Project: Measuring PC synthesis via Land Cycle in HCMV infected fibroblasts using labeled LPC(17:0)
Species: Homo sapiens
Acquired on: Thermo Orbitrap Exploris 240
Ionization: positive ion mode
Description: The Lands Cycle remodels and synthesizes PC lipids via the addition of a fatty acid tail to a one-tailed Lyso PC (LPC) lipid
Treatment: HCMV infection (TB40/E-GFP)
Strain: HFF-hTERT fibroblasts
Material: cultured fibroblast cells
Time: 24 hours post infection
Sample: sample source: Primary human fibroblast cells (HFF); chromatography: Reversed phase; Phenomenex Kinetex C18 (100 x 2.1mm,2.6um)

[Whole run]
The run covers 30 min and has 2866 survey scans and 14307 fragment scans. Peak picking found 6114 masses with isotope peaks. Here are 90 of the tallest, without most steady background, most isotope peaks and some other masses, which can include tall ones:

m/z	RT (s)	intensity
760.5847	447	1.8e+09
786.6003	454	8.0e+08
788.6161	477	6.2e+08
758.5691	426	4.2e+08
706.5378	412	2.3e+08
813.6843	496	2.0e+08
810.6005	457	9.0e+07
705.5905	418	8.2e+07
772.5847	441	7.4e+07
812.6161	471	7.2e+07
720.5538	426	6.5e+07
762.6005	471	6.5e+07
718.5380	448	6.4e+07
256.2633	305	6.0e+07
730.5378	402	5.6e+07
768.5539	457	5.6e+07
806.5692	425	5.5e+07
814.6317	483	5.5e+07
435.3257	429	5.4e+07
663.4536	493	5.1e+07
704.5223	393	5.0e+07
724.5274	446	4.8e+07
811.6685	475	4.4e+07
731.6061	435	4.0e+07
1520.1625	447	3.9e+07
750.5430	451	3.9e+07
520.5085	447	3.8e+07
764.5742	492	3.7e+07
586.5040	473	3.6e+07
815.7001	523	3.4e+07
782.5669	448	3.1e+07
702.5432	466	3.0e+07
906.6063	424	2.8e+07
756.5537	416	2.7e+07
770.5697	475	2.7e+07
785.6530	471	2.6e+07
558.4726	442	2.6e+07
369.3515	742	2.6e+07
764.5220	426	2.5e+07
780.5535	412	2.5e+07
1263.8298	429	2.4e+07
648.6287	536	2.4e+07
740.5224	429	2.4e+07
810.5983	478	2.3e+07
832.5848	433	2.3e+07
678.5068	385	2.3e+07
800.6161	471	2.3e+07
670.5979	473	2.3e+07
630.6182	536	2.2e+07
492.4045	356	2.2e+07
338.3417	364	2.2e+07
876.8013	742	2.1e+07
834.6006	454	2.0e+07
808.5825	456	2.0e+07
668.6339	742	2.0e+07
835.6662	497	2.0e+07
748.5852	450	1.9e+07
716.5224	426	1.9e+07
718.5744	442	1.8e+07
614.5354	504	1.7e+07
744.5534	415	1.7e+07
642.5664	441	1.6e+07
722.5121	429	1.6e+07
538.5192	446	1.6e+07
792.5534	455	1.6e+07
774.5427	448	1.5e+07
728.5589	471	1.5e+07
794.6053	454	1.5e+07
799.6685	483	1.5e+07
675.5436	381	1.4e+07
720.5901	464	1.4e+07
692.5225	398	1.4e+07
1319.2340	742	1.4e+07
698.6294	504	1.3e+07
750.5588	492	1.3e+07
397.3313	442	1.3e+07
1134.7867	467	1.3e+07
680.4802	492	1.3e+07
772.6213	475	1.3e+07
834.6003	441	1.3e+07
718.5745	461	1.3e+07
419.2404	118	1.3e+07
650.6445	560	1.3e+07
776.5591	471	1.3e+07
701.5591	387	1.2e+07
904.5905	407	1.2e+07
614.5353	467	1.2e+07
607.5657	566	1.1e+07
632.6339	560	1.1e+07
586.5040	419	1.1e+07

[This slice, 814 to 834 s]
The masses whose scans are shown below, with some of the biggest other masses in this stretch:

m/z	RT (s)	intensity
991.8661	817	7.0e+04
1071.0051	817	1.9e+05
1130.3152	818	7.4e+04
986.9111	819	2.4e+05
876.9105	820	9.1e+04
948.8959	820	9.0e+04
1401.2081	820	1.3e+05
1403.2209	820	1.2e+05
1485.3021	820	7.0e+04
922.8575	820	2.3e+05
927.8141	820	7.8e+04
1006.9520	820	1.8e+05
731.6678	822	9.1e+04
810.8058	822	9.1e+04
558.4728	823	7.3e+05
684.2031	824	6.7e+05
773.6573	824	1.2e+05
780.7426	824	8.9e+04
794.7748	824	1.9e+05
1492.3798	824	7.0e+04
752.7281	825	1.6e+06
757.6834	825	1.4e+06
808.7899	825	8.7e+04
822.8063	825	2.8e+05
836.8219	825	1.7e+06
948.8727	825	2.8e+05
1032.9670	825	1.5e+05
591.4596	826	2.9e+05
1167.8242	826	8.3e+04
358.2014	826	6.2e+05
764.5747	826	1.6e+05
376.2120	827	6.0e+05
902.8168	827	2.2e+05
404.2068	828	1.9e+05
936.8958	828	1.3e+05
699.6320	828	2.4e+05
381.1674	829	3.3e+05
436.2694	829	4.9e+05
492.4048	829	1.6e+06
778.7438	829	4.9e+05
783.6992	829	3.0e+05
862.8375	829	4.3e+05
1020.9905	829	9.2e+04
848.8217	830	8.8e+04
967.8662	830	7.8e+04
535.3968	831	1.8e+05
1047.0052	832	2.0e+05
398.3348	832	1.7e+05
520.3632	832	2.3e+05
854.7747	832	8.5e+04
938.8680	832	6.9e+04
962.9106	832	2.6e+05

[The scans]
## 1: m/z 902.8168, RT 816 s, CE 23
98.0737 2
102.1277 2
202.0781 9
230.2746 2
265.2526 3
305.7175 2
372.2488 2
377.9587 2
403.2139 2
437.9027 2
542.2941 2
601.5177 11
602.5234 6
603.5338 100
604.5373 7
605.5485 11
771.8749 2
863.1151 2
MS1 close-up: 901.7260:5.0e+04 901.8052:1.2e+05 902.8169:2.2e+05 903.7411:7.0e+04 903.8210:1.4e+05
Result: [M+NH4]+ of TG 54:3, C57H104O6 (rule-based lipid annotation). Sum composition; the individual chains are not resolved.

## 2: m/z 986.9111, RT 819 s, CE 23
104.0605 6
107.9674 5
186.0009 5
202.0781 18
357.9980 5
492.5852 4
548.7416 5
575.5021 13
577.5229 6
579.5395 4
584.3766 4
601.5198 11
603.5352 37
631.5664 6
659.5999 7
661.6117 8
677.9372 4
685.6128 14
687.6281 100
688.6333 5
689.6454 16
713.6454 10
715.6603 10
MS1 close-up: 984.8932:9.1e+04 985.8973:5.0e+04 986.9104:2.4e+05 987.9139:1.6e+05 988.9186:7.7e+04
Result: [M+NH4]+ of TG 60:3, C63H116O6 (rule-based lipid annotation). Only the total of carbons and double bonds is known.

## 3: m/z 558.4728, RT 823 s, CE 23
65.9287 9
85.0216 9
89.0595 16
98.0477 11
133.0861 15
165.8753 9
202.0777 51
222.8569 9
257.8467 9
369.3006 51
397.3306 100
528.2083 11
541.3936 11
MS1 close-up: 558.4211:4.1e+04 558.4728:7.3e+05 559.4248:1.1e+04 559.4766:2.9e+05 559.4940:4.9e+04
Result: Best ion formula, uncertain: C32H64NO6+.

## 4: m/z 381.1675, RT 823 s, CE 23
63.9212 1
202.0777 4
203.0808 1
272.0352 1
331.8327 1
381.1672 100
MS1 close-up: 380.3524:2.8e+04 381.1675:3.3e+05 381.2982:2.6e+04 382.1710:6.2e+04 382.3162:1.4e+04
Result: Best ion formula, uncertain: C21H26NaO5+. Another ion of the same compound would help confirm this.

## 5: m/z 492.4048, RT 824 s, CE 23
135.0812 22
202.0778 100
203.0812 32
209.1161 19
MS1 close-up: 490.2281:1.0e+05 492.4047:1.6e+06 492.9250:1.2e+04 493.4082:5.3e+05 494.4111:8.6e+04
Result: Best ion formula, uncertain: C30H54NO4+. A better scan would help confirm this.

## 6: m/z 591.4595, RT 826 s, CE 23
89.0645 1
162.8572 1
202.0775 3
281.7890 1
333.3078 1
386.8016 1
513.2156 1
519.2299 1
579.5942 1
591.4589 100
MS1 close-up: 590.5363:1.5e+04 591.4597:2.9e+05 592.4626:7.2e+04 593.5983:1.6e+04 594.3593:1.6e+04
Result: Best ion formula, uncertain: C34H64NaO6+. A better scan would help confirm this.

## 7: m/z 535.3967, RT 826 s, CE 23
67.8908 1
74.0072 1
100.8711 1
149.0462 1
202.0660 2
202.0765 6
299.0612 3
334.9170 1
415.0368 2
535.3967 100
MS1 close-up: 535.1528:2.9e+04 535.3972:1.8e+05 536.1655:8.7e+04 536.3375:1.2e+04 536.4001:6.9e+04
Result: Best ion formula, uncertain: C30H56NaO6+. Another ion of the same compound would help confirm this.

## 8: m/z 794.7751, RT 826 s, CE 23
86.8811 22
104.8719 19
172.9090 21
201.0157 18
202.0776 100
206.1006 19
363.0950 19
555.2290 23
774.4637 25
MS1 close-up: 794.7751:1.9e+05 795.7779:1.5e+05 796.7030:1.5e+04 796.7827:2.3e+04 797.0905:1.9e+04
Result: Best ion formula, uncertain: C54H100NO2+. Some main peaks are unassigned, so the spectrum may be mixed.

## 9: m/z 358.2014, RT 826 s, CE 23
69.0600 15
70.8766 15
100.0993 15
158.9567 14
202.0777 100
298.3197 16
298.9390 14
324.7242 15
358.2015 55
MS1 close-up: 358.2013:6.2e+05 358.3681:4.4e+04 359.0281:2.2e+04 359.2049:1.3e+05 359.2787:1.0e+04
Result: Best ion formula, uncertain: C21H28NO4+. Another ion of the same compound would help confirm this.

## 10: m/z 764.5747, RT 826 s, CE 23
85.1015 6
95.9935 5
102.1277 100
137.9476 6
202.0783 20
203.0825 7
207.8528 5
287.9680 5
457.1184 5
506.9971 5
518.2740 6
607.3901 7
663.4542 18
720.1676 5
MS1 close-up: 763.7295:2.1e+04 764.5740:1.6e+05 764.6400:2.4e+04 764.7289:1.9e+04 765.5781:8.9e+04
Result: No confident match or formula.

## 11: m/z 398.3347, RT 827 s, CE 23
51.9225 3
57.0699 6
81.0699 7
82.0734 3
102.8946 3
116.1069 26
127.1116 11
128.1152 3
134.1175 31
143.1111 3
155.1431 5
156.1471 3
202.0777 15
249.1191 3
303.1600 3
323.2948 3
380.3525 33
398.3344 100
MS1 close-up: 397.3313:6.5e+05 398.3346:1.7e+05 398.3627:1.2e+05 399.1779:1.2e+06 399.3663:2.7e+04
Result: Composition C24H45O4+; not identified further. The selected precursor is its M+1 isotope peak.

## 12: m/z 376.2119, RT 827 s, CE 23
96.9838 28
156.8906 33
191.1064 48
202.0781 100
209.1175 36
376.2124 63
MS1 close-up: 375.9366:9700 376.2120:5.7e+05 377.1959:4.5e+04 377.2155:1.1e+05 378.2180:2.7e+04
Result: Best ion formula, uncertain: C21H30NO5+.

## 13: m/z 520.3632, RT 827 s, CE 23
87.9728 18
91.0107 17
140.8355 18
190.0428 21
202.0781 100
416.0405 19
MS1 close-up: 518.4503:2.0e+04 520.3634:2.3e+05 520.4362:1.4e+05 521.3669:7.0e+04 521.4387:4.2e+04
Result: Best ion formula, uncertain: C30H50NO6+.

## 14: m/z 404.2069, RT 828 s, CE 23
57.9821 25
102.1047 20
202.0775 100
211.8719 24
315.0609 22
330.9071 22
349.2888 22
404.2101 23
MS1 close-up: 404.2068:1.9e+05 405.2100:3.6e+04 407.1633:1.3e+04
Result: [M+NH4]+ of C22H26O6; a weak lead is Tofogliflozin, CCc1ccc(Cc2ccc3c(c2)C2(OC3)OC(CO)C(O)C(O)C2O)cc1 or something close to it.

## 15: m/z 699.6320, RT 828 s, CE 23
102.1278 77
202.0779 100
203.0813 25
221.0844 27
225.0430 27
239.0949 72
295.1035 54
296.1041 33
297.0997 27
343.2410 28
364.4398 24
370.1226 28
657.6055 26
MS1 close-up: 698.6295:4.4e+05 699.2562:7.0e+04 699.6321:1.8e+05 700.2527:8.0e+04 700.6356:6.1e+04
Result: Composition C42H84NO6+; not identified further. The selected precursor is its M+1 isotope peak.

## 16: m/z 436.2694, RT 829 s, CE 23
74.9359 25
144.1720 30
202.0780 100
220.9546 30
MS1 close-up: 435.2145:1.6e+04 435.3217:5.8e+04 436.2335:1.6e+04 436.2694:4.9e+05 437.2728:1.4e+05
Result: Best ion formula, uncertain: C24H38NO6+.
Ranked candidates for C24H34O6 [M+NH4]+:
COCC(Cc1ccc(OC)c(OC)c1)C(COC)Cc1ccc(OC)c(OC)c1 0.14
other 0.86

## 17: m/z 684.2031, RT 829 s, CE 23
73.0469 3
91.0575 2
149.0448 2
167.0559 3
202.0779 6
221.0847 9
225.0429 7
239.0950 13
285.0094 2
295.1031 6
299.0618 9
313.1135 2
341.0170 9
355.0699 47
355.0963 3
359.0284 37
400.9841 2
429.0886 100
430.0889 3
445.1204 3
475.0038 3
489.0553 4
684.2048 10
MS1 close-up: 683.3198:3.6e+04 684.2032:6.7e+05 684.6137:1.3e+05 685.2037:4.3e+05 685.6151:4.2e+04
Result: Reads as siloxane background ion.

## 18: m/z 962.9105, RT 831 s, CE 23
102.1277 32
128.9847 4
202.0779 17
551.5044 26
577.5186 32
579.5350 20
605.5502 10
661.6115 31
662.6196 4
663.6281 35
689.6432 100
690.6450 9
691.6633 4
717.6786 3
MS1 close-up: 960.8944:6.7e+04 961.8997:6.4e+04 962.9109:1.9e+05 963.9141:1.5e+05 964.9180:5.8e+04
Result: Composition C61H120NO6+; not identified further. Likely class: Glycerolipids.

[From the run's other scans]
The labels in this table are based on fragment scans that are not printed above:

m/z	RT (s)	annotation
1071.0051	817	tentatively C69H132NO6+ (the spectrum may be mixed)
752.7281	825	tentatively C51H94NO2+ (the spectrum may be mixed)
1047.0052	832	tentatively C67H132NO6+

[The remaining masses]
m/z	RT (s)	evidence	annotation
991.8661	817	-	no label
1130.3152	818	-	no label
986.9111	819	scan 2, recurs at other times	TG 60:3, C63H116O6 [M+NH4]+ (perhaps background, or a peak's tail)
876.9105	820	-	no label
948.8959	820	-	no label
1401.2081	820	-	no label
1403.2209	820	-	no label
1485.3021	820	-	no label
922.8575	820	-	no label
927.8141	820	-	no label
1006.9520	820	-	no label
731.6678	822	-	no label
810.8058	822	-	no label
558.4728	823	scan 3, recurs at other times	tentatively C32H64NO6+ (perhaps background, or a peak's tail)
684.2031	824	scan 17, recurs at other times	probably a siloxane background ion (perhaps background, or a peak's tail)
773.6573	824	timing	probably [M+K]+ of the molecule that gives 752.7281 (tentatively C51H90O2)
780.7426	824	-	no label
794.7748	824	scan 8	tentatively C54H100NO2+ (the spectrum may be mixed)
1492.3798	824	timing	probably [2M+Na]+ of the molecule that gives 752.7281 (tentatively C51H90O2)
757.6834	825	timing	probably [M+Na]+ of the molecule that gives 752.7281 (tentatively C51H90O2)
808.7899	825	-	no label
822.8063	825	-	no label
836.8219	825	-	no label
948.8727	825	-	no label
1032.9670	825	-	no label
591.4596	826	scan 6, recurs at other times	tentatively C34H64NaO6+ (perhaps background, or a peak's tail)
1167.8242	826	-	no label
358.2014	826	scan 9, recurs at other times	tentatively C21H28NO4+ (perhaps background, or a peak's tail)
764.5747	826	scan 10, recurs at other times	no label (perhaps background, or a peak's tail)
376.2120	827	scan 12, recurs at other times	tentatively C21H30NO5+ (perhaps background, or a peak's tail)
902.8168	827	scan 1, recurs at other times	TG 54:3, C57H104O6 [M+NH4]+ (perhaps background, or a peak's tail)
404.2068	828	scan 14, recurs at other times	tentatively Tofogliflozin or an isomer, C22H26O6 [M+NH4]+ (perhaps background, or a peak's tail)
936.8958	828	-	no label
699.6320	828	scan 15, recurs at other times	perhaps an isotope peak of C42H84NO6+ (perhaps background, or a peak's tail)
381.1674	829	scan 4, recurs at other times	tentatively C21H26NaO5+ (perhaps background, or a peak's tail)
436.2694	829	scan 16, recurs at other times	tentatively C24H38NO6+ (perhaps background, or a peak's tail)
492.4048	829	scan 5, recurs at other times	tentatively C30H54NO4+ (perhaps background, or a peak's tail)
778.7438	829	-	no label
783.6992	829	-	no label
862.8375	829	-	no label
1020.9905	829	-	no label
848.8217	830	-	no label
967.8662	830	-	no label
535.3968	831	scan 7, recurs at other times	tentatively C30H56NaO6+ (perhaps background, or a peak's tail)
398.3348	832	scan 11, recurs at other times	perhaps an isotope peak of C24H45O4+ (perhaps background, or a peak's tail)
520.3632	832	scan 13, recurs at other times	tentatively C30H50NO6+ (perhaps background, or a peak's tail)
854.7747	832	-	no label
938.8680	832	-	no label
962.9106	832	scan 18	C61H120NO6+

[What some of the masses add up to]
- At 825 s, 4 masses probably come from one molecule, C51H90O2: 752.7281 [M+NH4]+, 757.6834 [M+Na]+, 773.6573 [M+K]+ and 1492.3798 [2M+Na]+.